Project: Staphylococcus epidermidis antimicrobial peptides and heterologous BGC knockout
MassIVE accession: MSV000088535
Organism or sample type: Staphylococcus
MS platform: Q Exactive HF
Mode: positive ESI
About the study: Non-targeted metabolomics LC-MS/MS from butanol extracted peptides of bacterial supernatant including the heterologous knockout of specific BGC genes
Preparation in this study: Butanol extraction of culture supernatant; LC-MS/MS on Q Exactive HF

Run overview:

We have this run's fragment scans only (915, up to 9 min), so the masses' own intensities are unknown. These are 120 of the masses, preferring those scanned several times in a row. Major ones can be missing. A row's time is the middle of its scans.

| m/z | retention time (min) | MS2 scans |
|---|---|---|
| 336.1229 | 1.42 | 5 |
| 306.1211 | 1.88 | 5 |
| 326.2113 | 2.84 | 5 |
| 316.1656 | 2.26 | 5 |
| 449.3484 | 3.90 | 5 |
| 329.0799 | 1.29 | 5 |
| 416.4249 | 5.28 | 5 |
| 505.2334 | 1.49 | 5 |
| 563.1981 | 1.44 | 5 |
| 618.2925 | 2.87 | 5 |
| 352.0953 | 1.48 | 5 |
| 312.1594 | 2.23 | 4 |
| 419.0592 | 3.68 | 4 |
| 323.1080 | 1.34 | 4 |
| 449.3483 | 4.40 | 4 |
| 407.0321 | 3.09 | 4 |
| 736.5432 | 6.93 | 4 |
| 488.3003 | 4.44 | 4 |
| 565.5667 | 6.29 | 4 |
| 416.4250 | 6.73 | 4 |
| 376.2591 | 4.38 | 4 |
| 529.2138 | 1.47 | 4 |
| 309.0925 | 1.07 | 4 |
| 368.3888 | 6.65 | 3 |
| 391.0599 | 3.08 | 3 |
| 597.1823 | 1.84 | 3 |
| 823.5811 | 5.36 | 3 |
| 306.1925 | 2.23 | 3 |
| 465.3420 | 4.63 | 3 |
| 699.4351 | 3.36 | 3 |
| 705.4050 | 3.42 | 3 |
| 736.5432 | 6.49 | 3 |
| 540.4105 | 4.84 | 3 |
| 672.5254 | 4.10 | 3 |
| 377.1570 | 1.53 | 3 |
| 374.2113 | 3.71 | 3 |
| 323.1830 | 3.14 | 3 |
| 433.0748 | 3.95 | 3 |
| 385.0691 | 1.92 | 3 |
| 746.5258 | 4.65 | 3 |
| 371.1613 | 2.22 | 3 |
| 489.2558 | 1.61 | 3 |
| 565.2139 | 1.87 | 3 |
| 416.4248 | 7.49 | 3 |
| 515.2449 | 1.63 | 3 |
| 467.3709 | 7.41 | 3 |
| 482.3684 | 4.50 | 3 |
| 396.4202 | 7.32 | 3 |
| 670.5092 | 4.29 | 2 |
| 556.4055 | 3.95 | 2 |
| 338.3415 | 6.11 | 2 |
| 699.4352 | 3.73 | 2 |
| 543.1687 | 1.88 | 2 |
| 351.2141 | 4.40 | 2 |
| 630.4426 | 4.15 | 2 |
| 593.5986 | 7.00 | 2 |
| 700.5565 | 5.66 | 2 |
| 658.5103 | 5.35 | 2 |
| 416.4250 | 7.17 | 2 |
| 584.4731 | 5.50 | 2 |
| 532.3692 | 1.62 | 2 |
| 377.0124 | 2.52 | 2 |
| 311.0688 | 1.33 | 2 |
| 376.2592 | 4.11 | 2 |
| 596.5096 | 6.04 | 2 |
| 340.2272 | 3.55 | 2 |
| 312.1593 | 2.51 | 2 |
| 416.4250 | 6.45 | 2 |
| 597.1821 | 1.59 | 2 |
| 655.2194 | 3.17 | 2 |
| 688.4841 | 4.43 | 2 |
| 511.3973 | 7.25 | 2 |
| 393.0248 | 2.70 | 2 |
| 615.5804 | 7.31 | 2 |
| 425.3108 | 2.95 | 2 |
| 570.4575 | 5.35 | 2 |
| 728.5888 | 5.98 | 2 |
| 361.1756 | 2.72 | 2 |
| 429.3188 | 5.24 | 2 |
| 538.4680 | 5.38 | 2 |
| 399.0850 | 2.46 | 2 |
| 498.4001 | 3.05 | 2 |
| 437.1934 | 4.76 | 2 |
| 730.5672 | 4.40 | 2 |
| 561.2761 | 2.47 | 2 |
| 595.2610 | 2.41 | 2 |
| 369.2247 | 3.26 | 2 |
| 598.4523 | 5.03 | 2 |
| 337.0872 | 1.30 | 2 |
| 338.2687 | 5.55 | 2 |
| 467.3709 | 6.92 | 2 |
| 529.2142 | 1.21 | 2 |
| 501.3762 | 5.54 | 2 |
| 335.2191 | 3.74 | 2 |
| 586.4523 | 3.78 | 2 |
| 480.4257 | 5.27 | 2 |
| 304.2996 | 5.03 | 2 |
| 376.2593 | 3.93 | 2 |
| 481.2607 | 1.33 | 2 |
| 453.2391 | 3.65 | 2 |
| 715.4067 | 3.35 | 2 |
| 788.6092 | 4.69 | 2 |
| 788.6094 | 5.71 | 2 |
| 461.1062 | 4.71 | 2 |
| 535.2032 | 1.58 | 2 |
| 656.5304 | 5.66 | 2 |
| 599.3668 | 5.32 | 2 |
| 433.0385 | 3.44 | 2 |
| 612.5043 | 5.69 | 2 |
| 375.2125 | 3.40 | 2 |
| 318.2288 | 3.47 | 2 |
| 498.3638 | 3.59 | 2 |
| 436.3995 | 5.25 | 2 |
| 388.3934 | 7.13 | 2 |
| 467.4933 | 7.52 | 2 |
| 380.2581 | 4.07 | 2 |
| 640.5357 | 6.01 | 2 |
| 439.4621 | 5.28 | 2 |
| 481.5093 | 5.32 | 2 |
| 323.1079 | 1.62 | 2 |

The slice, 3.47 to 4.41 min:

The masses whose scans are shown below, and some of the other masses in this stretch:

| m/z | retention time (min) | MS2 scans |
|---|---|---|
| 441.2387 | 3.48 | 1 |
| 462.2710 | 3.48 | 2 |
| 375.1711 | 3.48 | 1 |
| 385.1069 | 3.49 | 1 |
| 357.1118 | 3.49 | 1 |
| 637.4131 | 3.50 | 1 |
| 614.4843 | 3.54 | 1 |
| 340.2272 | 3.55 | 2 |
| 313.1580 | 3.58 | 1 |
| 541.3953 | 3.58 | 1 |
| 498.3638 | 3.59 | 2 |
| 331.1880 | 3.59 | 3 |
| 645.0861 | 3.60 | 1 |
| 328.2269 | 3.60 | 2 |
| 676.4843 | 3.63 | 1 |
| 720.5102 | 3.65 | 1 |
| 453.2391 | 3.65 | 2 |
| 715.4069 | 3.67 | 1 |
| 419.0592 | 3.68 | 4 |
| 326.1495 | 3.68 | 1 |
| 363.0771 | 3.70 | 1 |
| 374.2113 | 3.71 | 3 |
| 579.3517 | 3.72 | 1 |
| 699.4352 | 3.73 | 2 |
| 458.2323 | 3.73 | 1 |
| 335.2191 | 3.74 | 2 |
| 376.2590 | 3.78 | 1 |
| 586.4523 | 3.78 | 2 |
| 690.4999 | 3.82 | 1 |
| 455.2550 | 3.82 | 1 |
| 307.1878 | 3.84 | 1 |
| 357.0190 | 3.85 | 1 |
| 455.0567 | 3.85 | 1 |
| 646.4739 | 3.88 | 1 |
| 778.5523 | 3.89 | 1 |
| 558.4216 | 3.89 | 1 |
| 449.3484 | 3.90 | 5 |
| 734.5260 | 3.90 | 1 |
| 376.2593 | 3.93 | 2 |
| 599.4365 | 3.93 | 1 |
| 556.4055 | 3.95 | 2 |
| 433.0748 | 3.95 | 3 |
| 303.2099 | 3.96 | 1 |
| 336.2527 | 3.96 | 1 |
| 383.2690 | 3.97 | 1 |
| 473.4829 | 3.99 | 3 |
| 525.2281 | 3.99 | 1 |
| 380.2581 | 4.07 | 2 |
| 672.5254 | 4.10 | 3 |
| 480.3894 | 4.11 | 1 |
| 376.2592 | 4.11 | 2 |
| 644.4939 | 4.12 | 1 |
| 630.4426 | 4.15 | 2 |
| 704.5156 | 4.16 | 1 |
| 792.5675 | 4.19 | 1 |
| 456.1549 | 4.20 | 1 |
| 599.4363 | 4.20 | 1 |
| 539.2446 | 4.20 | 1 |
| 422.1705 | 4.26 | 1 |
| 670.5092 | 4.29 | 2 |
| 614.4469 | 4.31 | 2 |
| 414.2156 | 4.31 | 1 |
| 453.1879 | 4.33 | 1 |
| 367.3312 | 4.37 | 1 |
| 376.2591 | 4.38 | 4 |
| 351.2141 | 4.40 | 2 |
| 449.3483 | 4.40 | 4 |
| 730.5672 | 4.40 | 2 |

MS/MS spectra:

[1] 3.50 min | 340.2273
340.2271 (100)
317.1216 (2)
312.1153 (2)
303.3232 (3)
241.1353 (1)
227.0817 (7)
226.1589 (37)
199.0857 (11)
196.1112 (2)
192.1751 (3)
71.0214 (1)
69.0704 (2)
Ion formula probably C22H30NO2+.
Possible structures for C22H29NO2 [M+H]+ (probability):
  CC(C)(C)c1ccc(CCCNC(Cc2ccccc2)C(=O)O)cc1, p=18%
  not listed, p=82%
Fragment ions:
  340.2271 C22H30NO2+ precursor
  226.1589 C16H20N+ (C6H10O2 lost)
  192.1751 C13H22N+ (C9H8O2 lost)
  69.0704 C5H9+

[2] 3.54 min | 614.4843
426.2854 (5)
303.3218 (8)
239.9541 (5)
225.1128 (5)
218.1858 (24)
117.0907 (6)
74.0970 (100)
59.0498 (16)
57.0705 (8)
Small ions: 74.0970 C4H12N+, 57.0705 C4H9+.

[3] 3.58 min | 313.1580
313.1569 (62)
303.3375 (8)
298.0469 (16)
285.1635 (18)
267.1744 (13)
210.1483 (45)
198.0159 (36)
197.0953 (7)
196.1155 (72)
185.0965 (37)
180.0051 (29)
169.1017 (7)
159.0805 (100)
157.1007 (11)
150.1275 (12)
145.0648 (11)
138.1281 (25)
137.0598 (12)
Mass differences fit CO to 285.1635. Small ions: 169.1017 C13H13+, 159.0805 C11H11O+, 145.0648 C10H9O+, 138.1281 C9H16N+.

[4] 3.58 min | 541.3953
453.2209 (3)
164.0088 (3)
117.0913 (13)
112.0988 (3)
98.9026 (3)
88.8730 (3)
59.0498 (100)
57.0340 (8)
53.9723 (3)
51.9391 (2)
[M+H]+ of C27H56O10; best candidate, uncertain: PPG (9), CC(O)COC(C)COC(C)COC(C)COC(C)COC(C)COC(C)COC(C)COC(C)CO.
Possible structures for C27H56O10 [M+H]+ (probability):
  PPG (9), CC(O)COC(C)COC(C)COC(C)COC(C)COC(C)COC(C)COC(C)COC(C)CO, p=70%
  not listed, p=30%
Fragment ions:
  117.0913 C6H13O2+
  59.0498 C3H7O+
  57.0340 C3H5O+

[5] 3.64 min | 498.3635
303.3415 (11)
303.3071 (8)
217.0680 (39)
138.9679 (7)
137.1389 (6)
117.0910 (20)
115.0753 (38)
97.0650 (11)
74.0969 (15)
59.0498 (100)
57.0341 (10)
Likely formula C24H48O9 ([M+NH4]+, ion C24H52NO9+).
Fragment ions:
  117.0910 C6H13O2+
  115.0753 C6H11O2+
  97.0650 C6H9O+
  59.0498 C3H7O+
  57.0341 C3H5O+

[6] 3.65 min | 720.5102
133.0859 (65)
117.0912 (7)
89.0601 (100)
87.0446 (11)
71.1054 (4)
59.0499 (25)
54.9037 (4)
Small ions: 133.0859 C6H13O3+, 117.0912 C6H13O2+, 89.0601 C4H9O2+, 87.0446 C4H7O2+. Often a marker: 133.0859 (polyethylene glycol unit), 89.0601 (polyethylene glycol unit); isomers are possible.

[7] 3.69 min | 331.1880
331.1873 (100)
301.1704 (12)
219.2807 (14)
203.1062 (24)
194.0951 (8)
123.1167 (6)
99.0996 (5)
Likely formula C18H28O4 ([M+Na]+, ion C18H28NaO4+).
Fragment ions:
  331.1873 C18H28NaO4+ precursor
  203.1062 C13H15O2+
  194.0951 C11H14O3+•
  123.1167 C9H15+

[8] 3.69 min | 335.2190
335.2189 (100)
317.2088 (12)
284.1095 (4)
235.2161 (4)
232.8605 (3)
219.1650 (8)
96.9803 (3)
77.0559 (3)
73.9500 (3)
Ion formula probably C18H32NaO4+.

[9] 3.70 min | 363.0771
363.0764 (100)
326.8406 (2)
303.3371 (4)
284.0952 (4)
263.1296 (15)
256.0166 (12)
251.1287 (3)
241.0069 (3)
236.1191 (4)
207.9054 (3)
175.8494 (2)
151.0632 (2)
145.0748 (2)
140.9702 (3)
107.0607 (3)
Tentative formulas, best first: C17H17Cl2N4O+ 0.73. The first would be C17H16Cl2N4O as [M+H]+. If C17H17Cl2N4O+: peaks explained: 284.0952 C16H15ClN3+, 263.1296 C16H15N4+, 236.1191 C15H14N3+, 151.0632 C5H12ClN2O+, 107.0607 C6H7N2+.

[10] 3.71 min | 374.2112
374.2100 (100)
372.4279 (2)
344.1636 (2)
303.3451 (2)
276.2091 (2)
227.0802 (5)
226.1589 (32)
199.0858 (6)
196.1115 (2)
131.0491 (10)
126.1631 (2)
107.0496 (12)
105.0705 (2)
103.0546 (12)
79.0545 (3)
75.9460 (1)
Tentative formulas, best first: C25H28NO2+ 0.86. If C25H28NO2+: assigned ions: 226.1589 C16H20N+, 131.0491 C9H7O+, 107.0496 C7H7O+, 105.0705 C8H9+, 103.0546 C8H7+, 79.0545 C6H7+.

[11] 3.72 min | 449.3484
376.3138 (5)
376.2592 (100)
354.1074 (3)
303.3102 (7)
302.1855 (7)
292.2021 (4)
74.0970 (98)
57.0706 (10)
Tentative formulas, best first: C25H45N4O3+ 0.57. The first would be C25H44N4O3 as [M+H]+. If C25H45N4O3+: assigned product ions: 376.2592 C21H34N3O3+, 292.2021 C16H26N3O2+, 74.0970 C4H12N+, 57.0706 C4H9+.

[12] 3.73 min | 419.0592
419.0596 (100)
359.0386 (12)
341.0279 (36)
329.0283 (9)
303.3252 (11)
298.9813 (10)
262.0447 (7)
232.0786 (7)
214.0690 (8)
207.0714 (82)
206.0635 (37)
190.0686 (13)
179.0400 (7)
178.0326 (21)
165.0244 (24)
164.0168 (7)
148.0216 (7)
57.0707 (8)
Tentative formulas, best first: C17H21Cl2N2O4S+ 0.08. Mass differences fit C2H4O2 to 359.0386.

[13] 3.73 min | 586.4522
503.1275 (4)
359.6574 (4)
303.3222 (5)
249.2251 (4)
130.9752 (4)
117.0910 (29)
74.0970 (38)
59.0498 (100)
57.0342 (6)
Ion formula probably C29H64NO10+.
Fragment ions:
  117.0910 C6H13O2+
  59.0498 C3H7O+
  57.0342 C3H5O+

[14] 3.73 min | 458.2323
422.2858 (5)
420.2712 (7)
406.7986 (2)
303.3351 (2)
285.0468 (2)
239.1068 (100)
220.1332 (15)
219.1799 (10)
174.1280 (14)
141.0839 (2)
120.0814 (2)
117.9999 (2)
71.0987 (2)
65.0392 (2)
Tentative formulas, best first: C29H32NO4+ 0.69. The first would be C29H31NO4 as [M+H]+. If C29H32NO4+: peaks explained: 239.1068 C16H15O2+, 220.1332 C13H18NO2+, 174.1280 C12H16N+.

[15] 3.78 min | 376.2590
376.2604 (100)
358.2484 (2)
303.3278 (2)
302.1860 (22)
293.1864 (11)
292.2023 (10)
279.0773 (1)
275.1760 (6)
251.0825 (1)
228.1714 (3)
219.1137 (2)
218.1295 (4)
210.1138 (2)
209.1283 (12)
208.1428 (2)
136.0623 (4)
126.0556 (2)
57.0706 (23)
Likely CC(C)(C)C(=O)Nc1cc(NC(=O)C(C)(C)C)cc(NC(=O)C(C)(C)C)c1 (C21H33N3O3, [M+H]+).
Possible structures for C21H33N3O3 [M+H]+ (probability):
  CC(C)(C)C(=O)Nc1cc(NC(=O)C(C)(C)C)cc(NC(=O)C(C)(C)C)c1, p=73%
  not listed, p=27%
Fragment ions:
  376.2604 C21H34N3O3+ precursor
  302.1860 C17H24N3O2+ (C4H10O lost)
  293.1864 C16H25N2O3+ (C5H9N lost)
  292.2023 C16H26N3O2+ (*Nc1cc(NC(=O)C(C)(C)C)cc(NC(=O)C(C)(C)C)c1)
  275.1760 C16H23N2O2+ (*c1cc(NC(=O)C(C)(C)C)cc(NC(=O)C(C)(C)C)c1)
  228.1714 C11H22N3O2+ (C10H12O lost)
  219.1137 C12H15N2O2+ (C9H19NO lost)
  218.1295 C12H16N3O+ (C9H18O2 lost)
  210.1138 C11H16NO3+ (C10H18N2 lost)
  209.1283 C11H17N2O2+ (C10H17NO lost)
  126.0556 C6H8NO2+
  57.0706 C4H9+ (*C(C)(C)C)

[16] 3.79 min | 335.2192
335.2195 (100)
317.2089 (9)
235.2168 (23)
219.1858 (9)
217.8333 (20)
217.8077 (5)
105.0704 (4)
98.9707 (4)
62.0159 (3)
Ion formula probably C18H32NaO4+. A better scan would help confirm this.

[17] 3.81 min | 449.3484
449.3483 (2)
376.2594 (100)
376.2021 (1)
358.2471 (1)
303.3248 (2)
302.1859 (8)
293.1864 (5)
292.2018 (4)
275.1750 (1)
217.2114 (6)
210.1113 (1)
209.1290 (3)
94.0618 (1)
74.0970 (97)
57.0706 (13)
Tentative formulas, best first: C25H45N4O3+ 0.55. The first would be C25H44N4O3 as [M+H]+. If C25H45N4O3+: fragments: 376.2594 C21H34N3O3+, 293.1864 C16H25N2O3+, 292.2018 C16H26N3O2+, 74.0970 C4H12N+, 57.0706 C4H9+.

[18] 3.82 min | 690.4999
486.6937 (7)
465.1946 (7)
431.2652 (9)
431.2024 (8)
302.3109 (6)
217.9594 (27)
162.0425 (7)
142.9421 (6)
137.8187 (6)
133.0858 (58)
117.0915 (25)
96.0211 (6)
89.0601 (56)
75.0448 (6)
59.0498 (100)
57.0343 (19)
Ion formula probably C33H72NO13+.
Fragment ions:
  133.0858 C6H13O3+
  117.0915 C6H13O2+
  89.0601 C4H9O2+
  75.0448 C3H7O2+
  59.0498 C3H7O+
  57.0343 C3H5O+

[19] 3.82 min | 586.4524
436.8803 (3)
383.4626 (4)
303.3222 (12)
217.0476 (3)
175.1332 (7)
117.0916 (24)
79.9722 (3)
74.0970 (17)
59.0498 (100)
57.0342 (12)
Likely formula C29H60O10 ([M+NH4]+, ion C29H64NO10+).
Possible structures for C29H60O10 [M+NH4]+ (probability):
  CCOC(C)COC(C)COC(C)COC(C)COC(C)COC(C)COC(C)COC(C)COC(C)CO, p=24%
  CCOCC(C)OCC(C)OCC(C)OCC(C)OCC(C)OCC(C)OCC(C)OCC(C)OCC(C)O, p=7%
  not listed, p=69%
Fragment ions:
  175.1332 C9H19O3+
  117.0916 C6H13O2+
  59.0498 C3H7O+
  57.0342 C3H5O+

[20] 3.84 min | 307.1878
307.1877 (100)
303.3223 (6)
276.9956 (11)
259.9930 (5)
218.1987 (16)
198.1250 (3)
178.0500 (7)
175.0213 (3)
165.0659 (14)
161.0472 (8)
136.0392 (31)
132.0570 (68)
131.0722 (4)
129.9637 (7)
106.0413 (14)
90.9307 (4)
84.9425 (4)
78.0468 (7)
No confident match or formula.

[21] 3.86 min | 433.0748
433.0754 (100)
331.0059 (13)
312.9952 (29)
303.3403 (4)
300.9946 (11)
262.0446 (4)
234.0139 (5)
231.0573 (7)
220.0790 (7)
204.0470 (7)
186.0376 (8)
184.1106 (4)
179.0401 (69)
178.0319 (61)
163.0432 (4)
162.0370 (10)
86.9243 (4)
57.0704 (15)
Ion formula probably C18H23Cl2N2O4S+.
Fragment ions:
  433.0754 C18H23Cl2N2O4S+ precursor
  312.9952 C10H13Cl2NO4S+•
  234.0139 C12H9ClNS+ (C6H14ClNO4 lost)
  220.0790 C12H14NOS+
  186.0376 C11H8NS+
  178.0319 C9H8NOS+
  162.0370 C9H8NS+
  57.0704 C4H9+

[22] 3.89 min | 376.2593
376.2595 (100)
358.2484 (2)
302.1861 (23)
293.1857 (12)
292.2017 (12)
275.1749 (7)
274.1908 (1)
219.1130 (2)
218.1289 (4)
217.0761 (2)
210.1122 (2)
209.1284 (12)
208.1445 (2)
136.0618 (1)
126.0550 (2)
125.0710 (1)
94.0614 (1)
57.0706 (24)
Likely CC(C)(C)C(=O)Nc1cc(NC(=O)C(C)(C)C)cc(NC(=O)C(C)(C)C)c1 (C21H33N3O3, [M+H]+).
Possible structures for C21H33N3O3 [M+H]+ (probability):
  CC(C)(C)C(=O)Nc1cc(NC(=O)C(C)(C)C)cc(NC(=O)C(C)(C)C)c1, p=75%
  not listed, p=25%
Fragment ions:
  376.2595 C21H34N3O3+ precursor
  302.1861 C17H24N3O2+ (C4H10O lost)
  293.1857 C16H25N2O3+ (C5H9N lost)
  292.2017 C16H26N3O2+ (*Nc1cc(NC(=O)C(C)(C)C)cc(NC(=O)C(C)(C)C)c1)
  219.1130 C12H15N2O2+ (C9H19NO lost)
  218.1289 C12H16N3O+ (C9H18O2 lost)
  210.1122 C11H16NO3+ (C10H18N2 lost)
  209.1284 C11H17N2O2+ (C10H17NO lost)
  208.1445 C11H18N3O+ (C10H16O2 lost)
  126.0550 C6H8NO2+
  125.0710 C6H9N2O+
  57.0706 C4H9+ (*C(C)(C)C)

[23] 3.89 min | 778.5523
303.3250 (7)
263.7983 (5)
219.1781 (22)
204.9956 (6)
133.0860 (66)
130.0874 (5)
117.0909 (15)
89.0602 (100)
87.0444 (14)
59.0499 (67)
Small ions: 133.0860 C6H13O3+, 117.0909 C6H13O2+, 89.0602 C4H9O2+, 87.0444 C4H7O2+. Often a marker: 133.0860 (polyethylene glycol unit), 89.0602 (polyethylene glycol unit); isomers are possible.

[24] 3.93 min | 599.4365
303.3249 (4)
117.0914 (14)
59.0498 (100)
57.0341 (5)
[M+H]+ of C30H62O11; probably PPG (10), CC(O)COC(C)COC(C)COC(C)COC(C)COC(C)COC(C)COC(C)COC(C)COC(C)CO or a near isomer.
Possible structures for C30H62O11 [M+H]+ (probability):
  PPG (10), CC(O)COC(C)COC(C)COC(C)COC(C)COC(C)COC(C)COC(C)COC(C)COC(C)CO, p=45%
  CC(O)COC(C)COC(C)COC(C)COC(C)COCC(C)OCC(C)OCC(C)OCC(C)OCC(C)O, p=11%
  not listed, p=44%
Fragment ions:
  117.0914 C6H13O2+
  59.0498 C3H7O+
  57.0341 C3H5O+

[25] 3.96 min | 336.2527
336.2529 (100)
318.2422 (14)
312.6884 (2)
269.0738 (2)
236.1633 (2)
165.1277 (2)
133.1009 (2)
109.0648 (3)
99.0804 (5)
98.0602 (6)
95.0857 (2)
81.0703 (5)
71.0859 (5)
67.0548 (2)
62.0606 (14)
The ion is C20H34NO3+.
Fragment ions:
  336.2529 C20H34NO3+ precursor
  165.1277 C11H17O+ (C9H17NO2 lost)
  133.1009 C10H13+
  109.0648 C7H9O+
  99.0804 C6H11O+
  98.0602 C5H8NO+
  95.0857 C7H11+
  81.0703 C6H9+
  71.0859 C5H11+
  67.0548 C5H7+
  62.0606 C2H8NO+

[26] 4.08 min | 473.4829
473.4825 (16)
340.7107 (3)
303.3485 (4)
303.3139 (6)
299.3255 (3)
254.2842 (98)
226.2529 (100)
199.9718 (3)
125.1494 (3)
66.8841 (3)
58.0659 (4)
Tentative formulas, best first: C32H61N2+ 0.74. The first would be C32H60N2 as [M+H]+. If C32H61N2+: assigned ions: 254.2842 C17H36N+, 226.2529 C15H32N+.

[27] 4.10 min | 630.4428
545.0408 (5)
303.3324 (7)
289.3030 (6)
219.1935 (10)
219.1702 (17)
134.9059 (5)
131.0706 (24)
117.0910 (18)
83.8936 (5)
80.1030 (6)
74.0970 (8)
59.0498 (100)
Likely formula C30H60O12 ([M+NH4]+, ion C30H64NO12+). A better scan would help confirm this.
Possible structures for C30H60O12 [M+NH4]+ (probability):
  CC(O)COC(C)COC(C)COC(C)COC(C)COC(C)COC(C)COC(C)COC(C)COC(C)C(=O)O (in silico), p=10%
  CC(O)COC(C)COC(C)COC(C)COC(C)COC(C)COC(C)COC(C)COC(C)COCCC(=O)O, p=4%
  not listed, p=86%
Fragment ions:
  131.0706 C6H11O3+
  117.0910 C6H13O2+
  59.0498 C3H7O+

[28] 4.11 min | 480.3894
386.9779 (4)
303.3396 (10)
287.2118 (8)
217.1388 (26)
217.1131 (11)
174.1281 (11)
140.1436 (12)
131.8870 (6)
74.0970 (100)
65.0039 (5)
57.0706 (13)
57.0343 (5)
Tentative formulas, best first: C25H54NO7+ 0.45. Small ions: 174.1281 C12H16N+, 140.1436 C9H18N+, 74.0970 C4H12N+.

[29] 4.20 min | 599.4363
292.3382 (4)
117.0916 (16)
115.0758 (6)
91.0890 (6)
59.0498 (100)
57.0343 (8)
[M+H]+ of C30H62O11; probably PPG (10), CC(O)COC(C)COC(C)COC(C)COC(C)COC(C)COC(C)COC(C)COC(C)COC(C)CO or a near isomer.
Possible structures for C30H62O11 [M+H]+ (probability):
  PPG (10), CC(O)COC(C)COC(C)COC(C)COC(C)COC(C)COC(C)COC(C)COC(C)COC(C)CO, p=45%
  CC(O)COC(C)COC(C)COC(C)COC(C)COCC(C)OCC(C)OCC(C)OCC(C)OCC(C)O, p=11%
  not listed, p=44%
Fragment ions:
  117.0916 C6H13O2+
  115.0758 C6H11O2+
  59.0498 C3H7O+
  57.0343 C3H5O+

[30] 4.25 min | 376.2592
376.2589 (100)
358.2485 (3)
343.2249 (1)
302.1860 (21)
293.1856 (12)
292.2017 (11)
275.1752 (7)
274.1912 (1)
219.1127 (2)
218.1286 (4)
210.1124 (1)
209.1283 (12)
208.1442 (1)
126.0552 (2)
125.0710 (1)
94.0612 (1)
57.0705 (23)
Likely CC(C)(C)C(=O)Nc1cc(NC(=O)C(C)(C)C)cc(NC(=O)C(C)(C)C)c1 (C21H33N3O3, [M+H]+). Likely class: Benzene and substituted derivatives.
Possible structures for C21H33N3O3 [M+H]+ (probability):
  CC(C)(C)C(=O)Nc1cc(NC(=O)C(C)(C)C)cc(NC(=O)C(C)(C)C)c1, p=75%
  not listed, p=25%
Fragment ions:
  376.2589 C21H34N3O3+ precursor
  302.1860 C17H24N3O2+ (C4H10O lost)
  292.2017 C16H26N3O2+ (*Nc1cc(NC(=O)C(C)(C)C)cc(NC(=O)C(C)(C)C)c1)
  275.1752 C16H23N2O2+ (*c1cc(NC(=O)C(C)(C)C)cc(NC(=O)C(C)(C)C)c1)
  219.1127 C12H15N2O2+ (C9H19NO lost)
  218.1286 C12H16N3O+ (C9H18O2 lost)
  210.1124 C11H16NO3+ (C10H18N2 lost)
  209.1283 C11H17N2O2+ (C10H17NO lost)
  208.1442 C11H18N3O+ (C10H16O2 lost)
  126.0552 C6H8NO2+
  125.0710 C6H9N2O+
  57.0705 C4H9+ (*C(C)(C)C)

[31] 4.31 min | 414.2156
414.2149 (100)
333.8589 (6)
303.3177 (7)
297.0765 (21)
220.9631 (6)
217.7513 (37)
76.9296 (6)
Elutes with scan 30, and the two masses fit one molecule, C21H33N3O3, as [M+H]+ there and [M+K]+ here. So this ion is probably C21H33KN3O3+.

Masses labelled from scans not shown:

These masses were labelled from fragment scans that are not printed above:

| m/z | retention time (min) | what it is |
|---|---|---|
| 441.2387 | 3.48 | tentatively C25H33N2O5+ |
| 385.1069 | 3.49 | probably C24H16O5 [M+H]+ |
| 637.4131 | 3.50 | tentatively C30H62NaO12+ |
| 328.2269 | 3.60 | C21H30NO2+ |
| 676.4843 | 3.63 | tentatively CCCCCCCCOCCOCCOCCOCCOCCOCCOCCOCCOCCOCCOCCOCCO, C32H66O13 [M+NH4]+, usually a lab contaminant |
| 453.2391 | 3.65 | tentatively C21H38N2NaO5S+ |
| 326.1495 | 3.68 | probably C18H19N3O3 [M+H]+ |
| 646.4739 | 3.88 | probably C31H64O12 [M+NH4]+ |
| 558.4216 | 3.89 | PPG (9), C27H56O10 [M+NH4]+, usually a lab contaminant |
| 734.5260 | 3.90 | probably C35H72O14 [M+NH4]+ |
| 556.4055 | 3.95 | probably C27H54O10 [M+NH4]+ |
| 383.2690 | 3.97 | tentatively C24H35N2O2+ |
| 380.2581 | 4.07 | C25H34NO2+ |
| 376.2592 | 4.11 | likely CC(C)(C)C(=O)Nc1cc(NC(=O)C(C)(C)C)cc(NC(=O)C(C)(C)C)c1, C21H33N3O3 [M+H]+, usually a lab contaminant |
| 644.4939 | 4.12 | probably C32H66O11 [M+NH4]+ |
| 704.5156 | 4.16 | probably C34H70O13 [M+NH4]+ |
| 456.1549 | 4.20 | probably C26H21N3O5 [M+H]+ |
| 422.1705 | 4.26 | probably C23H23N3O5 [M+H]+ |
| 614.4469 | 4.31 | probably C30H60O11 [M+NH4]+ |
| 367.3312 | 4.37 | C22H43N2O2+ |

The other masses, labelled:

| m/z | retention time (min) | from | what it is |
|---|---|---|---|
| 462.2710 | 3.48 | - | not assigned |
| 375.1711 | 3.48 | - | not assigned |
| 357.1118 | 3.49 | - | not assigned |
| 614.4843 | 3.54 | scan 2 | not assigned |
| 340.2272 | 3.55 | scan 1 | tentatively C22H30NO2+ |
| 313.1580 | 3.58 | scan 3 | not assigned |
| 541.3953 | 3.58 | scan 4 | tentatively PPG (9), C27H56O10 [M+H]+, usually a lab contaminant |
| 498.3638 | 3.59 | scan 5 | probably C24H48O9 [M+NH4]+ |
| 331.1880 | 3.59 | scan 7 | probably C18H28O4 [M+Na]+ |
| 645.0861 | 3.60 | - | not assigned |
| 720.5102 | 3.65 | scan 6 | not assigned |
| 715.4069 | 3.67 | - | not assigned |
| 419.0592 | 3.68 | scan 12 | not assigned |
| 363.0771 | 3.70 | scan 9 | not assigned |
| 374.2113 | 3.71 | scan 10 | not assigned |
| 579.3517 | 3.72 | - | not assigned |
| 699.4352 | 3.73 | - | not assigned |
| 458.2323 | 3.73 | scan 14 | not assigned |
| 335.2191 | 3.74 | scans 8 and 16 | tentatively C18H32NaO4+ |
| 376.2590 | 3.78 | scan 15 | likely CC(C)(C)C(=O)Nc1cc(NC(=O)C(C)(C)C)cc(NC(=O)C(C)(C)C)c1, C21H33N3O3 [M+H]+, usually a lab contaminant |
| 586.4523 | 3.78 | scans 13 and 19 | probably C29H60O10 [M+NH4]+ |
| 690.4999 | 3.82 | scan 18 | tentatively C33H72NO13+ |
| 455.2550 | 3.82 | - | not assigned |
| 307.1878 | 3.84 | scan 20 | not assigned |
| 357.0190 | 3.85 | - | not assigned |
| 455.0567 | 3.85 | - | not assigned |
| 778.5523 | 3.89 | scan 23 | not assigned |
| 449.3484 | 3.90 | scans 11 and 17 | not assigned |
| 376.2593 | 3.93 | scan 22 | likely CC(C)(C)C(=O)Nc1cc(NC(=O)C(C)(C)C)cc(NC(=O)C(C)(C)C)c1, C21H33N3O3 [M+H]+, usually a lab contaminant |
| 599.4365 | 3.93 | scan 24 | likely PPG (10) or an isomer, C30H62O11 [M+H]+, usually a lab contaminant |
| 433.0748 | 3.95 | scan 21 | tentatively C18H23Cl2N2O4S+ |
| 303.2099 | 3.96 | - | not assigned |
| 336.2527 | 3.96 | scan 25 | C20H34NO3+ |
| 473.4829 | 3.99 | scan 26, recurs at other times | not assigned (perhaps background, or a peak's tail) |
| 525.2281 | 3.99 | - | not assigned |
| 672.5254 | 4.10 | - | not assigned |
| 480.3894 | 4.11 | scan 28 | not assigned |
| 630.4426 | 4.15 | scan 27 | probably C30H60O12 [M+NH4]+ |
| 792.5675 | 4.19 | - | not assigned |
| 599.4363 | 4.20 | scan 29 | likely PPG (10) or an isomer, C30H62O11 [M+H]+, usually a lab contaminant |
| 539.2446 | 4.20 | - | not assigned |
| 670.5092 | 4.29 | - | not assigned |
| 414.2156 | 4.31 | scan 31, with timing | probably [M+K]+ of the molecule that gives 376.2591 (C21H33N3O3), usually a lab contaminant |
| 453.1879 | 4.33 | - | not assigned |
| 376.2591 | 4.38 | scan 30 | likely CC(C)(C)C(=O)Nc1cc(NC(=O)C(C)(C)C)cc(NC(=O)C(C)(C)C)c1, C21H33N3O3 [M+H]+, usually a lab contaminant |
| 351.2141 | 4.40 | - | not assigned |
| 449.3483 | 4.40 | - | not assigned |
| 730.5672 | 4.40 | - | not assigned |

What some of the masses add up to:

- At 4.38 min, 2 masses probably come from one molecule, likely CC(C)(C)C(=O)Nc1cc(NC(=O)C(C)(C)C)cc(NC(=O)C(C)(C)C)c1 (C21H33N3O3), usually a lab contaminant: 376.2591 [M+H]+ and 414.2156 [M+K]+.